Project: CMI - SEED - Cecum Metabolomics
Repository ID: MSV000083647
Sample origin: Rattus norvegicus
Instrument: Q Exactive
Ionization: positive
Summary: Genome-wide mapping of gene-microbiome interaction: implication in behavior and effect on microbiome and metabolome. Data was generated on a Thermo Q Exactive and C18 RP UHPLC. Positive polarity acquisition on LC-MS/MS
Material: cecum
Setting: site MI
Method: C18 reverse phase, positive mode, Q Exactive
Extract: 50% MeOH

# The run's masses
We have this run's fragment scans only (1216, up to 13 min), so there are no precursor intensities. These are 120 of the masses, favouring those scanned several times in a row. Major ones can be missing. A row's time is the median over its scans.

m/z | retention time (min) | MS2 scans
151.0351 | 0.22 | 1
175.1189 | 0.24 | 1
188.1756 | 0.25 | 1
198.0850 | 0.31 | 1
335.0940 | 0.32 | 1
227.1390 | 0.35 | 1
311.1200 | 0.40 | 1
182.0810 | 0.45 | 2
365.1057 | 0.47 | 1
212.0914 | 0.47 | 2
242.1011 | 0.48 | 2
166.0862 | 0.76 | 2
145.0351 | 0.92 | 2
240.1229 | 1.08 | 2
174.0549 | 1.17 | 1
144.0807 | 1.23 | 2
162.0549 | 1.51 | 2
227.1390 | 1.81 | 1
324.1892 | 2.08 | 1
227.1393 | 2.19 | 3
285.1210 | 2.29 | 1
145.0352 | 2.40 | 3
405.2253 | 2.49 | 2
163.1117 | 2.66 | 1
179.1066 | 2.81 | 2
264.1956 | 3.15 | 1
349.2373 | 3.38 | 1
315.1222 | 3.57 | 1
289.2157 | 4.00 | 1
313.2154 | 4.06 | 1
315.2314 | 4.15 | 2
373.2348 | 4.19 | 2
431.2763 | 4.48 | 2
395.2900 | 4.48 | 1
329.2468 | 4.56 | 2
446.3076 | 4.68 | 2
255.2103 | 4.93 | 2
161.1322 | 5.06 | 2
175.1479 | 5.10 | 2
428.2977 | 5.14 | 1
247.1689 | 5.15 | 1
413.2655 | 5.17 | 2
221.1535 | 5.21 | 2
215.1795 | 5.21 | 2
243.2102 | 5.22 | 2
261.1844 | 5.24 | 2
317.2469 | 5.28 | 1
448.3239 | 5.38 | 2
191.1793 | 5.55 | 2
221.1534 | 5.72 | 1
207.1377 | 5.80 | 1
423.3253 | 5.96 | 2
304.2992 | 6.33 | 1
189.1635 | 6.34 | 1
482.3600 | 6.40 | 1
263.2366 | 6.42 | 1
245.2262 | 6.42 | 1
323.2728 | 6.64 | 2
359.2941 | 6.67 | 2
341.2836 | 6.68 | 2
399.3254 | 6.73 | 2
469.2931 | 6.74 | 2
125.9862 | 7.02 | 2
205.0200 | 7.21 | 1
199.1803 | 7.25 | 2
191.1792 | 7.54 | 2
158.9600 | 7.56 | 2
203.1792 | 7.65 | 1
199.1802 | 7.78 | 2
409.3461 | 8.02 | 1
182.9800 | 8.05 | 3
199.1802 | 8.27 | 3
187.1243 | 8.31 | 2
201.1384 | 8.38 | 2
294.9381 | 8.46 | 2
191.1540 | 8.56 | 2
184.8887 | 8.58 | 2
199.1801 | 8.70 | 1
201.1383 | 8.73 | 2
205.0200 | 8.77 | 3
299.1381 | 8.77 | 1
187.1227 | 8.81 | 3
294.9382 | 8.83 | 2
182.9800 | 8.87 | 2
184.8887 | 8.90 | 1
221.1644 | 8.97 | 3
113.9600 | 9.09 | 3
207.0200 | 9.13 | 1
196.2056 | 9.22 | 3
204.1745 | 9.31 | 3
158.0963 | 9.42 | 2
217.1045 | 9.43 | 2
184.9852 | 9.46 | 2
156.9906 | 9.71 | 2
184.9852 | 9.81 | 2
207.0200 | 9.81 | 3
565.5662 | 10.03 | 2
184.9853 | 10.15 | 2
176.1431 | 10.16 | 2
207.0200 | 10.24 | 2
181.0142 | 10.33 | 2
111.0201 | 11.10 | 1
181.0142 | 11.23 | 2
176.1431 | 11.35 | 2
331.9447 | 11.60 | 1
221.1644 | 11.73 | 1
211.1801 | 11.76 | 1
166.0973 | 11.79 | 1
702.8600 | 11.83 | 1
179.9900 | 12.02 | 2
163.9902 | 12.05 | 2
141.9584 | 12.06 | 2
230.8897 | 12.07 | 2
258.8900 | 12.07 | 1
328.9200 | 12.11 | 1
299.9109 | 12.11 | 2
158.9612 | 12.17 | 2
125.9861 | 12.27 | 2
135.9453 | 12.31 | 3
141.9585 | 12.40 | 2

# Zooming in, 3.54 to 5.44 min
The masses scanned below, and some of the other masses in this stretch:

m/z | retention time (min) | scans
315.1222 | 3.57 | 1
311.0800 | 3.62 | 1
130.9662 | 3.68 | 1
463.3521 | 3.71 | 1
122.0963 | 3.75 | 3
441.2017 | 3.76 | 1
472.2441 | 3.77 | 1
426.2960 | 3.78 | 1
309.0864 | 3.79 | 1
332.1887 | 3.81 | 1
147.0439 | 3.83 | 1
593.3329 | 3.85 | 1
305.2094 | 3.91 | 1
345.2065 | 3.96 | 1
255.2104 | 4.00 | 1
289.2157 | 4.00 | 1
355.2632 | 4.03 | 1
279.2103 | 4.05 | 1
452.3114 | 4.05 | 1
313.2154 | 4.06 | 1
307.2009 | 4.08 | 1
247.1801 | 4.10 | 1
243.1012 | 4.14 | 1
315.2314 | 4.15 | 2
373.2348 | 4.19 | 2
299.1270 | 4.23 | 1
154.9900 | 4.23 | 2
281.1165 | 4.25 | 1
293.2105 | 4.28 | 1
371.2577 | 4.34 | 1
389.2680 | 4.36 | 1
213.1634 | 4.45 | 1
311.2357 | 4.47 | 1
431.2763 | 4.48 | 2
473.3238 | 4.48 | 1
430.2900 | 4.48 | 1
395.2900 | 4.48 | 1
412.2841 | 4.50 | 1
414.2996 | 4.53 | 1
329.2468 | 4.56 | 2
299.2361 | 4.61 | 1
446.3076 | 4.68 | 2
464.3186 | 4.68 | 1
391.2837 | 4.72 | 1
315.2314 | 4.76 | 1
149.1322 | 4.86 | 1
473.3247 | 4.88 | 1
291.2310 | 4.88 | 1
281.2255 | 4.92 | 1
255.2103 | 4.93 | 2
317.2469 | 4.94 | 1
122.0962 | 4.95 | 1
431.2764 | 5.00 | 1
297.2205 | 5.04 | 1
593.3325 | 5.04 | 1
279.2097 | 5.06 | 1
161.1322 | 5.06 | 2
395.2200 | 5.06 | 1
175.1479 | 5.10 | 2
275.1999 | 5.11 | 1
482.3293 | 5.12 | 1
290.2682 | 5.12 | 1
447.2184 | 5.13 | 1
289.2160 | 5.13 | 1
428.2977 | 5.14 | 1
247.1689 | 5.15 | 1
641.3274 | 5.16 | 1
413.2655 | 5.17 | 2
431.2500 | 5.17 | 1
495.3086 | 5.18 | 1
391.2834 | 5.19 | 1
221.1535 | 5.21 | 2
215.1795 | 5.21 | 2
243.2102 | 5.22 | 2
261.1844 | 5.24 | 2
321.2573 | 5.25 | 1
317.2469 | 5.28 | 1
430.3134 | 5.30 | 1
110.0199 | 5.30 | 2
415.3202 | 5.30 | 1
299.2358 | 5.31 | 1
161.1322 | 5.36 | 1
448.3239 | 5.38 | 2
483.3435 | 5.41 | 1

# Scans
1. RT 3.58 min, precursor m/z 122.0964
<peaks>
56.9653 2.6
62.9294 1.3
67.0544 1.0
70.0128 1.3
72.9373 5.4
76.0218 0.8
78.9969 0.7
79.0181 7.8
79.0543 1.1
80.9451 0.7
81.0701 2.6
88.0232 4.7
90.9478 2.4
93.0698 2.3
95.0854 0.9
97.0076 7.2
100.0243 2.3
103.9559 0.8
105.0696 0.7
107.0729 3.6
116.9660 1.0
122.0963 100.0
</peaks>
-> Composition C8H12N+; not identified further. A better scan would help confirm this.

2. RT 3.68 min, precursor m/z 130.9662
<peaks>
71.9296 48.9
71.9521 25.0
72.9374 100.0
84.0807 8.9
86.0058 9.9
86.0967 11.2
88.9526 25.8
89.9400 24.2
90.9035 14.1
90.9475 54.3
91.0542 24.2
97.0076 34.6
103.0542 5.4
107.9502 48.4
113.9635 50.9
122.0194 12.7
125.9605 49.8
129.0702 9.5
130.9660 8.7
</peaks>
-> Reads as inorganic or metal-containing ion. Estimated probability 0.80.

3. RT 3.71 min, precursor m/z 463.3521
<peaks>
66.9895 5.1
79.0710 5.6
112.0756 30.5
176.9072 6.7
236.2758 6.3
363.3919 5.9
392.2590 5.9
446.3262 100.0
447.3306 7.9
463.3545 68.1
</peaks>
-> Composition C27H47N2O4+; not identified further. A better scan would help confirm this. Estimated probability 0.95.
Fragment ions:
112.0756 C6H10NO+
446.3262 C27H44NO4+ loss of NH3
463.3545 precursor

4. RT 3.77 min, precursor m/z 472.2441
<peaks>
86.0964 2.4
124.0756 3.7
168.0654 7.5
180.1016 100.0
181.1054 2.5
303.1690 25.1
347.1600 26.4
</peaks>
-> Ion formula probably C25H34N3O6+. Another ion of the same compound would help confirm this. Estimated probability 0.53.
Fragment ions:
168.0654 C8H10NO3+
180.1016 C10H14NO2+
303.1690 C17H23N2O3+
347.1600 C18H23N2O5+

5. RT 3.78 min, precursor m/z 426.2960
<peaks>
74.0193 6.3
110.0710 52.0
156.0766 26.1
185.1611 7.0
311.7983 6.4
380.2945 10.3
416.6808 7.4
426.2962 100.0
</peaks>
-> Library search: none. Candidate ion formulas, none certain: C22H40N3O5+, score 0.15. Low-mass fragments fit 156.0766 C6H10N3O2+, 110.0710 C5H8N3+. Possible markers: 110.0710 (histidine immonium).

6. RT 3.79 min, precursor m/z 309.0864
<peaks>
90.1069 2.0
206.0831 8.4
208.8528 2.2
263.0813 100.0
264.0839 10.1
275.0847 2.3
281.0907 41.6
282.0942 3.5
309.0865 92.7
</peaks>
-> [M+H]+ of C17H12N2O4, probably Flazin, O=C(O)c1cc2c([nH]c3ccccc32)c(-c2ccc(CO)o2)n1. Estimated probability 0.75.
Fragment ions:
263.0813 C16H11N2O2+ loss of CH2O2
309.0865 precursor
Structure candidates for C17H12N2O4 [M+H]+, most likely first:
Flazin, O=C(O)c1cc2c([nH]c3ccccc32)c(-c2ccc(CO)o2)n1 (0.75)
other (0.25)

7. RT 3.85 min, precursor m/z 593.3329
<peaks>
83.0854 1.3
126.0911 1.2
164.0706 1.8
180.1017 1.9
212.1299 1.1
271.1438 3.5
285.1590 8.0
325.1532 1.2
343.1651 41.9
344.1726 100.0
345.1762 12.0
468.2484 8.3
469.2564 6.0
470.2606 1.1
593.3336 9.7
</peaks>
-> C33H45N4O6+; most likely C33H44N4O6 as [M+H]+. No structure assigned. Estimated probability 0.74.
Fragment ions:
285.1590 C17H21N2O2+
343.1651 C19H23N2O4+
344.1726 C19H24N2O4+•
468.2484 C26H34N3O5+
593.3336 precursor
Structure candidates for C33H44N4O6 [M+H]+, most likely first:
CCC1=C(C)C(Cc2[nH]c(C=C3N=C(CC4NC(=O)C(C)C4CC)C(C)=C3CCC(=O)O)c(CCC(=O)O)c2C)NC1=O (in silico) (0.16)
other (0.84)

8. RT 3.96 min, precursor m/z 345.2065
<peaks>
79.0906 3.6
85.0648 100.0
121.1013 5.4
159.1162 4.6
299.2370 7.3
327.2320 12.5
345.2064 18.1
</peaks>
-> Composition C21H29O4+; not identified further. A better scan would help confirm this. Estimated probability 0.97.
Fragment ions:
85.0648 C5H9O+
121.1013 C9H13+
159.1162 C12H15+
345.2064 precursor

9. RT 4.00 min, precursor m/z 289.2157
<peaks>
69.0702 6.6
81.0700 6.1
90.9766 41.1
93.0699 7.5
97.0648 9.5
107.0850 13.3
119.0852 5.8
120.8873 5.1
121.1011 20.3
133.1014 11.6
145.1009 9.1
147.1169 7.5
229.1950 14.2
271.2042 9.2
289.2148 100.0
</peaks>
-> Composition C19H29O2+; not identified further. Estimated probability 0.99.
Fragment ions:
69.0702 C5H9+
81.0700 C6H9+
93.0699 C7H9+
97.0648 C6H9O+
107.0850 C8H11+
119.0852 C9H11+
121.1011 C9H13+
133.1014 C10H13+
145.1009 C11H13+
147.1169 C11H15+
229.1950 C17H25+ loss of C2H4O2
289.2148 precursor
Structure candidates for C19H28O2 [M+H]+, most likely first:
CC(=O)OC1CCC2C3CCC4CCCCC4=C3CCC12 (0.08)
CC(=O)OC1CCC2C(=CCC3C4CCCC4CCC23)C1 (0.06)
other (0.86)

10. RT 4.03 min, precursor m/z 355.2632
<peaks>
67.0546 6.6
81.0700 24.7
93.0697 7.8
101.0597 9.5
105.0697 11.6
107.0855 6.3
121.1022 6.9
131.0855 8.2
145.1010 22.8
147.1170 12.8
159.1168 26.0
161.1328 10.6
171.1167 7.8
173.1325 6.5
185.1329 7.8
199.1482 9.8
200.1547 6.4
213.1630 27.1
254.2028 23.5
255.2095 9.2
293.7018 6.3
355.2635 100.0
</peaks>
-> C24H35O2+; most likely C24H38O4 as [M+H-2H2O]+. No structure assigned. Estimated probability 0.85.
Fragment ions:
67.0546 C5H7+
81.0700 C6H9+
93.0697 C7H9+
101.0597 C5H9O2+
105.0697 C8H9+
107.0855 C8H11+
131.0855 C10H11+
145.1010 C11H13+
147.1170 C11H15+
159.1168 C12H15+
161.1328 C12H17+
171.1167 C13H15+
173.1325 C13H17+
185.1329 C14H17+
199.1482 C15H19+
213.1630 C16H21+
254.2028 C19H26+•
255.2095 C19H27+
355.2635 precursor

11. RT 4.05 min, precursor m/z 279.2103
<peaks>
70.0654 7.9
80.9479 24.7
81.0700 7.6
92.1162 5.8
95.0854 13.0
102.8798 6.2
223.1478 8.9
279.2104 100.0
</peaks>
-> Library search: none. No formula scored well. Neutral losses: C4H8 to 223.1478. Low-mass fragments fit 95.0854 C7H11+, 81.0700 C6H9+, 70.0654 C4H8N+. Possible markers: 70.0654 (proline immonium).

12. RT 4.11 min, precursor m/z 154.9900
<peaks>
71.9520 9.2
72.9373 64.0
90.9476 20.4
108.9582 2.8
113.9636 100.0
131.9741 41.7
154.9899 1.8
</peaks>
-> Reads as inorganic or metal-containing ion. Estimated probability 0.80.

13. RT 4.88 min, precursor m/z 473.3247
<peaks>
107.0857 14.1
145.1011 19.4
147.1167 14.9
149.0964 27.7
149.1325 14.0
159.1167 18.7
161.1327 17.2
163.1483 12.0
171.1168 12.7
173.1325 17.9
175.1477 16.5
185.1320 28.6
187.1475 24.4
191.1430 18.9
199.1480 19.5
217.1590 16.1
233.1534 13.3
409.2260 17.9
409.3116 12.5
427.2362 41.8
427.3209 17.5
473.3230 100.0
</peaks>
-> Ion formula probably C29H45O5+. A better scan would help confirm this. Estimated probability 0.79.
Fragment ions:
107.0857 C8H11+
145.1011 C11H13+
147.1167 C11H15+
149.0964 C10H13O+
149.1325 C11H17+
159.1167 C12H15+
161.1327 C12H17+
163.1483 C12H19+
171.1168 C13H15+
173.1325 C13H17+
175.1477 C13H19+
185.1320 C14H17+
187.1475 C14H19+
191.1430 C13H19O+
199.1480 C15H19+
217.1590 C15H21O+
233.1534 C15H21O2+
427.3209 C28H43O3+ loss of CH2O2
473.3230 precursor

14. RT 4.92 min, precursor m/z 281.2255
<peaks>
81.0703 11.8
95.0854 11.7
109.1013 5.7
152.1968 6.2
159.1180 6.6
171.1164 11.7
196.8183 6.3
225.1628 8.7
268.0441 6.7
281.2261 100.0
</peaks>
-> Ion formula probably C21H29+. Estimated probability 0.72.
Fragment ions:
81.0703 C6H9+
95.0854 C7H11+
109.1013 C8H13+
171.1164 C13H15+
225.1628 C17H21+ loss of C4H8
281.2261 precursor
Structure candidates, most likely first:
CCC1=CCC2C3CCC4=CCC=CC4(C)C3=CCC12C as [M+H]+ (0.16)
pregnenolone, CC(=O)C1CCC2C3CC=C4CC(O)CCC4(C)C3CCC12C as [M+H-2H2O]+ (0.06)
CC(C)C12CCCCC1C1C=CC=CC1C2C1=CC=CC1 as [M+H]+ (0.04)
other (0.74)

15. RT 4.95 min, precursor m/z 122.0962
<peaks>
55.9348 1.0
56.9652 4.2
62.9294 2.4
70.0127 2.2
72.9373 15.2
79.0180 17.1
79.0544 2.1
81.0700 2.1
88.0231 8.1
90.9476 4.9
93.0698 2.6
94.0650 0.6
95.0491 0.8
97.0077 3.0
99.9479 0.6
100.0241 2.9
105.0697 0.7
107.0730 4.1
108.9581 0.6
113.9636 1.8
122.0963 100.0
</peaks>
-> Composition C8H12N+; not identified further. A better scan would help confirm this.

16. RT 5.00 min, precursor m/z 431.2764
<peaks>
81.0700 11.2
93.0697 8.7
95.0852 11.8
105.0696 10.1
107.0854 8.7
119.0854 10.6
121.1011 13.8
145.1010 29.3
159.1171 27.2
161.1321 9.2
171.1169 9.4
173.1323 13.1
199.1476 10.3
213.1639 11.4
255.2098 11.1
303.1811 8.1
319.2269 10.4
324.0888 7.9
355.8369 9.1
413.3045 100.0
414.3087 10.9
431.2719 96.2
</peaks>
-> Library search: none. No formula scored well. Low-mass fragments fit 173.1323 C13H17+, 171.1169 C13H15+, 161.1321 C12H17+, 159.1171 C12H15+, 145.1010 C11H13+, 121.1011 C9H13+, 119.0854 C9H11+, 107.0854 C8H11+, 105.0696 C8H9+, 95.0852 C7H11+, 93.0697 C7H9+, 81.0700 C6H9+.

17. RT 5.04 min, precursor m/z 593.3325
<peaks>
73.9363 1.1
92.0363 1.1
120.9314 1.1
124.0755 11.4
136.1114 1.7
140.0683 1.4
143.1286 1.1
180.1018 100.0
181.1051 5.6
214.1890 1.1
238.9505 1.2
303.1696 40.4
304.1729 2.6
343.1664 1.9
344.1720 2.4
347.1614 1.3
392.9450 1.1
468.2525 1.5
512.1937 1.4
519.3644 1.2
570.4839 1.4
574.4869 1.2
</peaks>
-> Tentatively Urobilinogen, CCC1=C(C)C(Cc2[nH]c(Cc3[nH]c(CC4NC(=O)C(C)=C4CC)c(C)c3CCC(=O)O)c(CCC(=O)O)c2C)NC1=O (C33H44N4O6, [M+H]+). Estimated probability 0.63.
Fragment ions:
124.0755 C7H10NO+
180.1018 C10H14NO2+
303.1696 C17H23N2O3+
Structure candidates for C33H44N4O6 [M+H]+, most likely first:
Urobilinogen, CCC1=C(C)C(Cc2[nH]c(Cc3[nH]c(CC4NC(=O)C(C)=C4CC)c(C)c3CCC(=O)O)c(CCC(=O)O)c2C)NC1=O (0.63)
CCC1=C(C)C(Cc2[nH]c(Cc3[nH]c(CC4NC(=O)C(CC)=C4C)c(C)c3CCC(=O)O)c(CCC(=O)O)c2C)NC1=O (0.06)
other (0.31)

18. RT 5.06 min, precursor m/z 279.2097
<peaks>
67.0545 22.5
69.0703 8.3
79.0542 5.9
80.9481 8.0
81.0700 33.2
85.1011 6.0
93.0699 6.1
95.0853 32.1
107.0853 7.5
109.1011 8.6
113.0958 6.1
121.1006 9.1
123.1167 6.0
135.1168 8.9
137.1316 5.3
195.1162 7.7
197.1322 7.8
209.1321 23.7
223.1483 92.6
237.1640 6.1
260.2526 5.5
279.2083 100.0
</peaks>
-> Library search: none. Candidate ion formulas, none certain: C21H27+, score 0.60. Under C21H27+: peaks explained: 237.1640 C18H21+, 223.1483 C17H19+, 209.1321 C16H17+, 197.1322 C15H17+, 195.1162 C15H15+, 137.1316 C10H17+, 135.1168 C10H15+, 123.1167 C9H15+, 121.1006 C9H13+, 109.1011 C8H13+, 107.0853 C8H11+, 95.0853 C7H11+, 93.0699 C7H9+, 85.1011 C6H13+, 81.0700 C6H9+, 79.0542 C6H7+, 69.0703 C5H9+, 67.0545 C5H7+. Neutral losses: C4H8 to 223.1483.

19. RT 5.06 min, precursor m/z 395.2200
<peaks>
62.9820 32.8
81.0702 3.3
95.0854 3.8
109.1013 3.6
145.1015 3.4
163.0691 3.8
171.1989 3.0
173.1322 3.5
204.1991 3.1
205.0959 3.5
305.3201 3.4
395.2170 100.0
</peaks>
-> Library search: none. No formula scored well. Low-mass fragments fit 173.1322 C13H17+, 145.1015 C11H13+, 109.1013 C8H13+, 95.0854 C7H11+, 81.0702 C6H9+.

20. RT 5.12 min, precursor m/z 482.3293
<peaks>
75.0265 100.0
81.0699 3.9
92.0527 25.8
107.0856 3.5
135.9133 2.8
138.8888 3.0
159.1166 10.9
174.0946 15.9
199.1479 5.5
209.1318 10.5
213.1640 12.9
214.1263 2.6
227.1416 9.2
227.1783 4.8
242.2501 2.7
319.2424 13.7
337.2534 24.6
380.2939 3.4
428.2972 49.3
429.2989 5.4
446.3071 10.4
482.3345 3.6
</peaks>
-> Tentatively CSCCNC(=O)CCC(C)C1CCC2C3C(O)CC4CC(O)CCC4(C)C3CC(O)C12C (C27H47NO4S, [M+H]+). Estimated probability 0.52.
Fragment ions:
75.0265 C3H7S+
92.0527 C3H10NS+
159.1166 C12H15+
174.0946 C8H16NOS+
199.1479 C15H19+
209.1318 C16H17+
213.1640 C16H21+
227.1783 C17H23+
319.2424 C24H31+
337.2534 C24H33O+
428.2972 C27H42NOS+ loss of 3 H2O
446.3071 C27H44NO2S+ loss of 2 H2O
482.3345 precursor
Structure candidates for C27H47NO4S [M+H]+, most likely first:
CSCCNC(=O)CCC(C)C1CCC2C3C(O)CC4CC(O)CCC4(C)C3CC(O)C12C (0.52)
CSCCNC(=O)CCC(C)C1CCC2C3C(O)C(O)C4CC(O)CCC4(C)C3CCC12C (0.23)
other (0.25)

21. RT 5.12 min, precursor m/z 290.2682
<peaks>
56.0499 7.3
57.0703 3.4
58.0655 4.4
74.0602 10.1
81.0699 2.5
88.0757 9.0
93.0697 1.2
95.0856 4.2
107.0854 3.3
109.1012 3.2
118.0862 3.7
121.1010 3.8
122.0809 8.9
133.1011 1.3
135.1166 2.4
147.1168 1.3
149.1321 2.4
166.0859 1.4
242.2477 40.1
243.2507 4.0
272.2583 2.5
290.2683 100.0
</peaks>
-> C16H36NO3+; most likely C16H35NO3 as [M+H]+. No structure assigned. Estimated probability 0.87.
Fragment ions:
56.0499 C3H6N+
57.0703 C4H9+
58.0655 C3H8N+
74.0602 C3H8NO+
81.0699 C6H9+
88.0757 C4H10NO+
95.0856 C7H11+
107.0854 C8H11+
109.1012 C8H13+
118.0862 C5H12NO2+
121.1010 C9H13+
122.0809 C4H12NO3+
135.1166 C10H15+
149.1321 C11H17+
242.2477 C15H32NO+ loss of CH4O2
272.2583 C16H34NO2+ loss of H2O
290.2683 precursor
Structure candidates for C16H35NO3 [M+H]+, most likely first:
N,N-bis(2-hydroxyethyl)dodecan-1-amine oxide, CCCCCCCCCCCC[N+]([O-])(CCO)CCO (0.49)
other (0.51)

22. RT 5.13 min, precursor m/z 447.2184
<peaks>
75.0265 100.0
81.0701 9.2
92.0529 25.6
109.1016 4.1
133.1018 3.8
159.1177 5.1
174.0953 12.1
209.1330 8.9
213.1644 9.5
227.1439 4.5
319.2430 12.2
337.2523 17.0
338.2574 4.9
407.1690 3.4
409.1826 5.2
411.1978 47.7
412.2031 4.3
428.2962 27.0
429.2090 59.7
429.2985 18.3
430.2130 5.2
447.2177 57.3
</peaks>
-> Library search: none. Candidate ion formulas, none certain: C25H35O5S+, score 0.15. Neutral losses: H2O to 429.2090, 2 H2O to 411.1978. Low-mass fragments fit 81.0701 C6H9+.

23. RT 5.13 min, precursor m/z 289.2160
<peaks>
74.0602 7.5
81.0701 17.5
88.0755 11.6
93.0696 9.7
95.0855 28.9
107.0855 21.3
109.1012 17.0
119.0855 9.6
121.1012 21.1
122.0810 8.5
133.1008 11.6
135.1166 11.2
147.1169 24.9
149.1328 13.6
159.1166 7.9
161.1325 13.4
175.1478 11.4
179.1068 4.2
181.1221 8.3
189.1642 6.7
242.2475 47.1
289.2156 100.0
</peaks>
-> Composition C19H29O2+; not identified further. Estimated probability 1.00.
Fragment ions:
81.0701 C6H9+
93.0696 C7H9+
95.0855 C7H11+
107.0855 C8H11+
109.1012 C8H13+
119.0855 C9H11+
121.1012 C9H13+
133.1008 C10H13+
135.1166 C10H15+
147.1169 C11H15+
149.1328 C11H17+
159.1166 C12H15+
161.1325 C12H17+
175.1478 C13H19+
179.1068 C11H15O2+
181.1221 C11H17O2+
189.1642 C14H21+
289.2156 precursor

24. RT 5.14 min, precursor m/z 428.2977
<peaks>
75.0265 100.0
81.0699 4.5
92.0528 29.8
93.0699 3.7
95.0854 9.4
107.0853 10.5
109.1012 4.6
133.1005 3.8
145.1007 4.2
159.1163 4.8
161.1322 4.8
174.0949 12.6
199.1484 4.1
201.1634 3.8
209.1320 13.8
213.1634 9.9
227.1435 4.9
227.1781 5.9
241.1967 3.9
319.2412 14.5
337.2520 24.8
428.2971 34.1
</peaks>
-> Ion formula probably C27H42NOS+. Estimated probability 0.51.
Fragment ions:
75.0265 C3H7S+
81.0699 C6H9+
92.0528 C3H10NS+
95.0854 C7H11+
107.0853 C8H11+
109.1012 C8H13+
145.1007 C11H13+
159.1163 C12H15+
161.1322 C12H17+
174.0949 C8H16NOS+
199.1484 C15H19+
209.1320 C16H17+
213.1634 C16H21+
227.1435 C16H19O+
319.2412 C24H31+
337.2520 C24H33O+ loss of C3H9NS
428.2971 precursor
Structure candidates for C27H45NO3S [M+H-2H2O]+, most likely first:
CSCCNC(=O)CCC(C)C1CCC2C3C=CC4CC(O)CCC4(C)C3CC(O)C12C (in silico) (0.19)
other (0.81)

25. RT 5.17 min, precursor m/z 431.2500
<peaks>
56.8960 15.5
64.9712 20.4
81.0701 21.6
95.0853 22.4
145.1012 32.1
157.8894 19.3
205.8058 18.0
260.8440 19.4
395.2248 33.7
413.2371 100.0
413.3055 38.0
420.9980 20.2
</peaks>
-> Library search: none. No formula scored well. Low-mass fragments fit 145.1012 C11H13+, 95.0853 C7H11+, 81.0701 C6H9+.

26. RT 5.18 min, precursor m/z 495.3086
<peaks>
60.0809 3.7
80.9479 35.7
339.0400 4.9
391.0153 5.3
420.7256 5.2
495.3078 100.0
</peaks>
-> Ion formula probably C29H44NaO5+. Another ion of the same compound would help confirm this.

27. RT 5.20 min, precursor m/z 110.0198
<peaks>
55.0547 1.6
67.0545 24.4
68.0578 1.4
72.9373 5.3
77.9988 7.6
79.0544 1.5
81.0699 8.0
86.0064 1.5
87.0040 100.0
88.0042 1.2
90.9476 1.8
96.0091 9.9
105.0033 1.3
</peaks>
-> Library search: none. No formula scored well.

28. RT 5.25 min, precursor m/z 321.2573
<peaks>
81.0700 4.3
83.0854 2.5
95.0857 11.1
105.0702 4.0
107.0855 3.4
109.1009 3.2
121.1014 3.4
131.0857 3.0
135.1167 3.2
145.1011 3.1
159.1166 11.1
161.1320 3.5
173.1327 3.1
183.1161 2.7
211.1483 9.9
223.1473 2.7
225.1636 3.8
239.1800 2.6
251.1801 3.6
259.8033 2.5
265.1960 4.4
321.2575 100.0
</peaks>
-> Ion formula probably C24H33+. Estimated probability 0.87.
Fragment ions:
81.0700 C6H9+
83.0854 C6H11+
95.0857 C7H11+
105.0702 C8H9+
107.0855 C8H11+
109.1009 C8H13+
121.1014 C9H13+
131.0857 C10H11+
135.1167 C10H15+
145.1011 C11H13+
159.1166 C12H15+
161.1320 C12H17+
173.1327 C13H17+
183.1161 C14H15+
211.1483 C16H19+
223.1473 C17H19+ loss of C7H14
225.1636 C17H21+ loss of C7H12
239.1800 C18H23+ loss of C6H10
251.1801 C19H23+ loss of C5H10
321.2575 precursor

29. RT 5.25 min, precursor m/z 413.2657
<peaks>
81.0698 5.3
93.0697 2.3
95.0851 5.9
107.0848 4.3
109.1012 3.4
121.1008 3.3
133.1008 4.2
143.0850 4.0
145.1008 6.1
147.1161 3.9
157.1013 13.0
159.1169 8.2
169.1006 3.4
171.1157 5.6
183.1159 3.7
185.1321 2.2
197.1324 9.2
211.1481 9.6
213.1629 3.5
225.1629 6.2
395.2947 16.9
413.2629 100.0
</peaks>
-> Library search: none. No formula scored well. Low-mass fragments fit 169.1006 C13H13+, 159.1169 C12H15+, 157.1013 C12H13+, 147.1161 C11H15+, 145.1008 C11H13+, 143.0850 C11H11+, 133.1008 C10H13+, 121.1008 C9H13+, 109.1012 C8H13+, 107.0848 C8H11+, 95.0851 C7H11+, 93.0697 C7H9+, 81.0698 C6H9+.

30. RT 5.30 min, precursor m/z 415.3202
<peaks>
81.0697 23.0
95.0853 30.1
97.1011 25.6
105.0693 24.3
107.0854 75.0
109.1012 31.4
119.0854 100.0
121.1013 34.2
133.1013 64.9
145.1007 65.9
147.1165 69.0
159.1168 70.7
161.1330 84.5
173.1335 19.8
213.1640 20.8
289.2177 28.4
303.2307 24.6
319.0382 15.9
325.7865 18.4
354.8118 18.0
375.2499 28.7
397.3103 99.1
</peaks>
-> Ion formula probably C27H43O3+. Another ion of the same compound would help confirm this. Estimated probability 0.85.
Fragment ions:
81.0697 C6H9+
95.0853 C7H11+
97.1011 C7H13+
105.0693 C8H9+
107.0854 C8H11+
109.1012 C8H13+
119.0854 C9H11+
121.1013 C9H13+
133.1013 C10H13+
145.1007 C11H13+
147.1165 C11H15+
159.1168 C12H15+
161.1330 C12H17+
213.1640 C16H21+
303.2307 C20H31O2+
397.3103 C27H41O2+ loss of H2O

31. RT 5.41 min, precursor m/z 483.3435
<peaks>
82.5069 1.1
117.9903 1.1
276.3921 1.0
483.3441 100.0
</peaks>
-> Ion formula probably C29H48NaO4+. A better scan would help confirm this.

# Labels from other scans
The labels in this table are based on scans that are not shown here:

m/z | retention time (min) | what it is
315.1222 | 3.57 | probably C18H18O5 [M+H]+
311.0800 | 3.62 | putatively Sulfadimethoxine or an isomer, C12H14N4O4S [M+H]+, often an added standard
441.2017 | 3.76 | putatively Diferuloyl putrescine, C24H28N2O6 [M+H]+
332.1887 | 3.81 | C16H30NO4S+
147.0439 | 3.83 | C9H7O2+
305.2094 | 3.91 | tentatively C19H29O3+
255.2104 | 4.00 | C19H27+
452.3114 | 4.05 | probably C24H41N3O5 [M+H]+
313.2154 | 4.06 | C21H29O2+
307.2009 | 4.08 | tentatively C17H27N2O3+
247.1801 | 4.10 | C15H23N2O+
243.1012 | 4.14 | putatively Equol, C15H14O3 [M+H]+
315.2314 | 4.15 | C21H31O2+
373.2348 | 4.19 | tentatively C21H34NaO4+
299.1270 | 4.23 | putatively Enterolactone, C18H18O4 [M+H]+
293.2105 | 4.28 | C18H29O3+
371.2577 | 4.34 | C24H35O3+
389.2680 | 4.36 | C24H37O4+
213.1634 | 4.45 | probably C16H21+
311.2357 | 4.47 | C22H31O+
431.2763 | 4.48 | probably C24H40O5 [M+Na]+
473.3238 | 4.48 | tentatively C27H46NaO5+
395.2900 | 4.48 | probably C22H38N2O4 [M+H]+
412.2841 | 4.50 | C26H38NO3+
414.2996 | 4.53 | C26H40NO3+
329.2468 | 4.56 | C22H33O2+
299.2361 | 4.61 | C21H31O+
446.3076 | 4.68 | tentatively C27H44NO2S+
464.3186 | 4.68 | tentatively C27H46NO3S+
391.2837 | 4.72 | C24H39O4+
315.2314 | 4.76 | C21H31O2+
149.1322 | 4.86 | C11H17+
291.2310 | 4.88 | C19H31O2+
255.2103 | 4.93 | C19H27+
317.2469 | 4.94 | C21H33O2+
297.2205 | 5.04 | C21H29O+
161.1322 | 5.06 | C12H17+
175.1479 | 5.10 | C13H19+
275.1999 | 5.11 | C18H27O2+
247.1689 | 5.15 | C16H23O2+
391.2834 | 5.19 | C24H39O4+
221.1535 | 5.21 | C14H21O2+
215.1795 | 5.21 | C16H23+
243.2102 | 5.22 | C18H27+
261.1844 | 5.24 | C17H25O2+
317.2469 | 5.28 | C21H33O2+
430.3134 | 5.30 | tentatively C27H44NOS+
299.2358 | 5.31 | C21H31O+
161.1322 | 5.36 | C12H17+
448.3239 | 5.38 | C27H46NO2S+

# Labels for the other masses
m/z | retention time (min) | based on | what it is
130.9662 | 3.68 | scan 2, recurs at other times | probably an inorganic or metal-containing ion (perhaps background, or a peak's tail)
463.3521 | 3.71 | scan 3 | probably C27H47N2O4+
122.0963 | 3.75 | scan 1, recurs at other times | probably C8H12N+ (perhaps background, or a peak's tail)
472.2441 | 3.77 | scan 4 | tentatively C25H34N3O6+
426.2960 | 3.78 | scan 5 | unknown
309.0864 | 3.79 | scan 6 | likely Flazin, C17H12N2O4 [M+H]+
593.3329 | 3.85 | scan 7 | probably C33H44N4O6 [M+H]+
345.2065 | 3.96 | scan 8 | probably C21H29O4+
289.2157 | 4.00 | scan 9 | C19H29O2+
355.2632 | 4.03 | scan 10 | probably C24H38O4 [M+H-2H2O]+
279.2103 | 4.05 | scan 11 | unknown
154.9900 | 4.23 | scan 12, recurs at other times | probably an inorganic or metal-containing ion (perhaps background, or a peak's tail)
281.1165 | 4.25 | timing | probably [M+H-H2O]+ of the molecule that gives 299.1270 (putatively Enterolactone)
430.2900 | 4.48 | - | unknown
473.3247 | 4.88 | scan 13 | tentatively C29H45O5+
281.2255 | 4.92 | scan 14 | tentatively C21H29+
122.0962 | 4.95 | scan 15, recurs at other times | probably C8H12N+ (perhaps background, or a peak's tail)
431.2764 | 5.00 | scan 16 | unknown
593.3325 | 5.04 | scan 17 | tentatively Urobilinogen, C33H44N4O6 [M+H]+
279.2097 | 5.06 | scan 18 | unknown
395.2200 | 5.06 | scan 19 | unknown
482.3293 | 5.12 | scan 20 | tentatively CSCCNC(=O)CCC(C)C1CCC2C3C(O)CC4CC(O)CCC4(C)C3CC(O)C12C, C27H47NO4S [M+H]+
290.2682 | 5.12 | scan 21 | probably C16H35NO3 [M+H]+
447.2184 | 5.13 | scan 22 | unknown
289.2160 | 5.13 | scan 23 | C19H29O2+
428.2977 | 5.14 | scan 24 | tentatively C27H42NOS+
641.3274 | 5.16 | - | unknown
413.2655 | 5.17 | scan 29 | unknown
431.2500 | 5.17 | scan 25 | unknown
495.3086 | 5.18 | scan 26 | tentatively C29H44NaO5+
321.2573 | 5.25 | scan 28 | tentatively C24H33+
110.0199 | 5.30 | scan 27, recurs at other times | unknown (perhaps background, or a peak's tail)
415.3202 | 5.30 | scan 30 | tentatively C27H43O3+
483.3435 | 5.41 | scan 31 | tentatively C29H48NaO4+

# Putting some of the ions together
- At 4.23 min, 2 masses probably come from one molecule, putatively Enterolactone (C18H18O4): 299.1270 [M+H]+ and 281.1165 [M+H-H2O]+.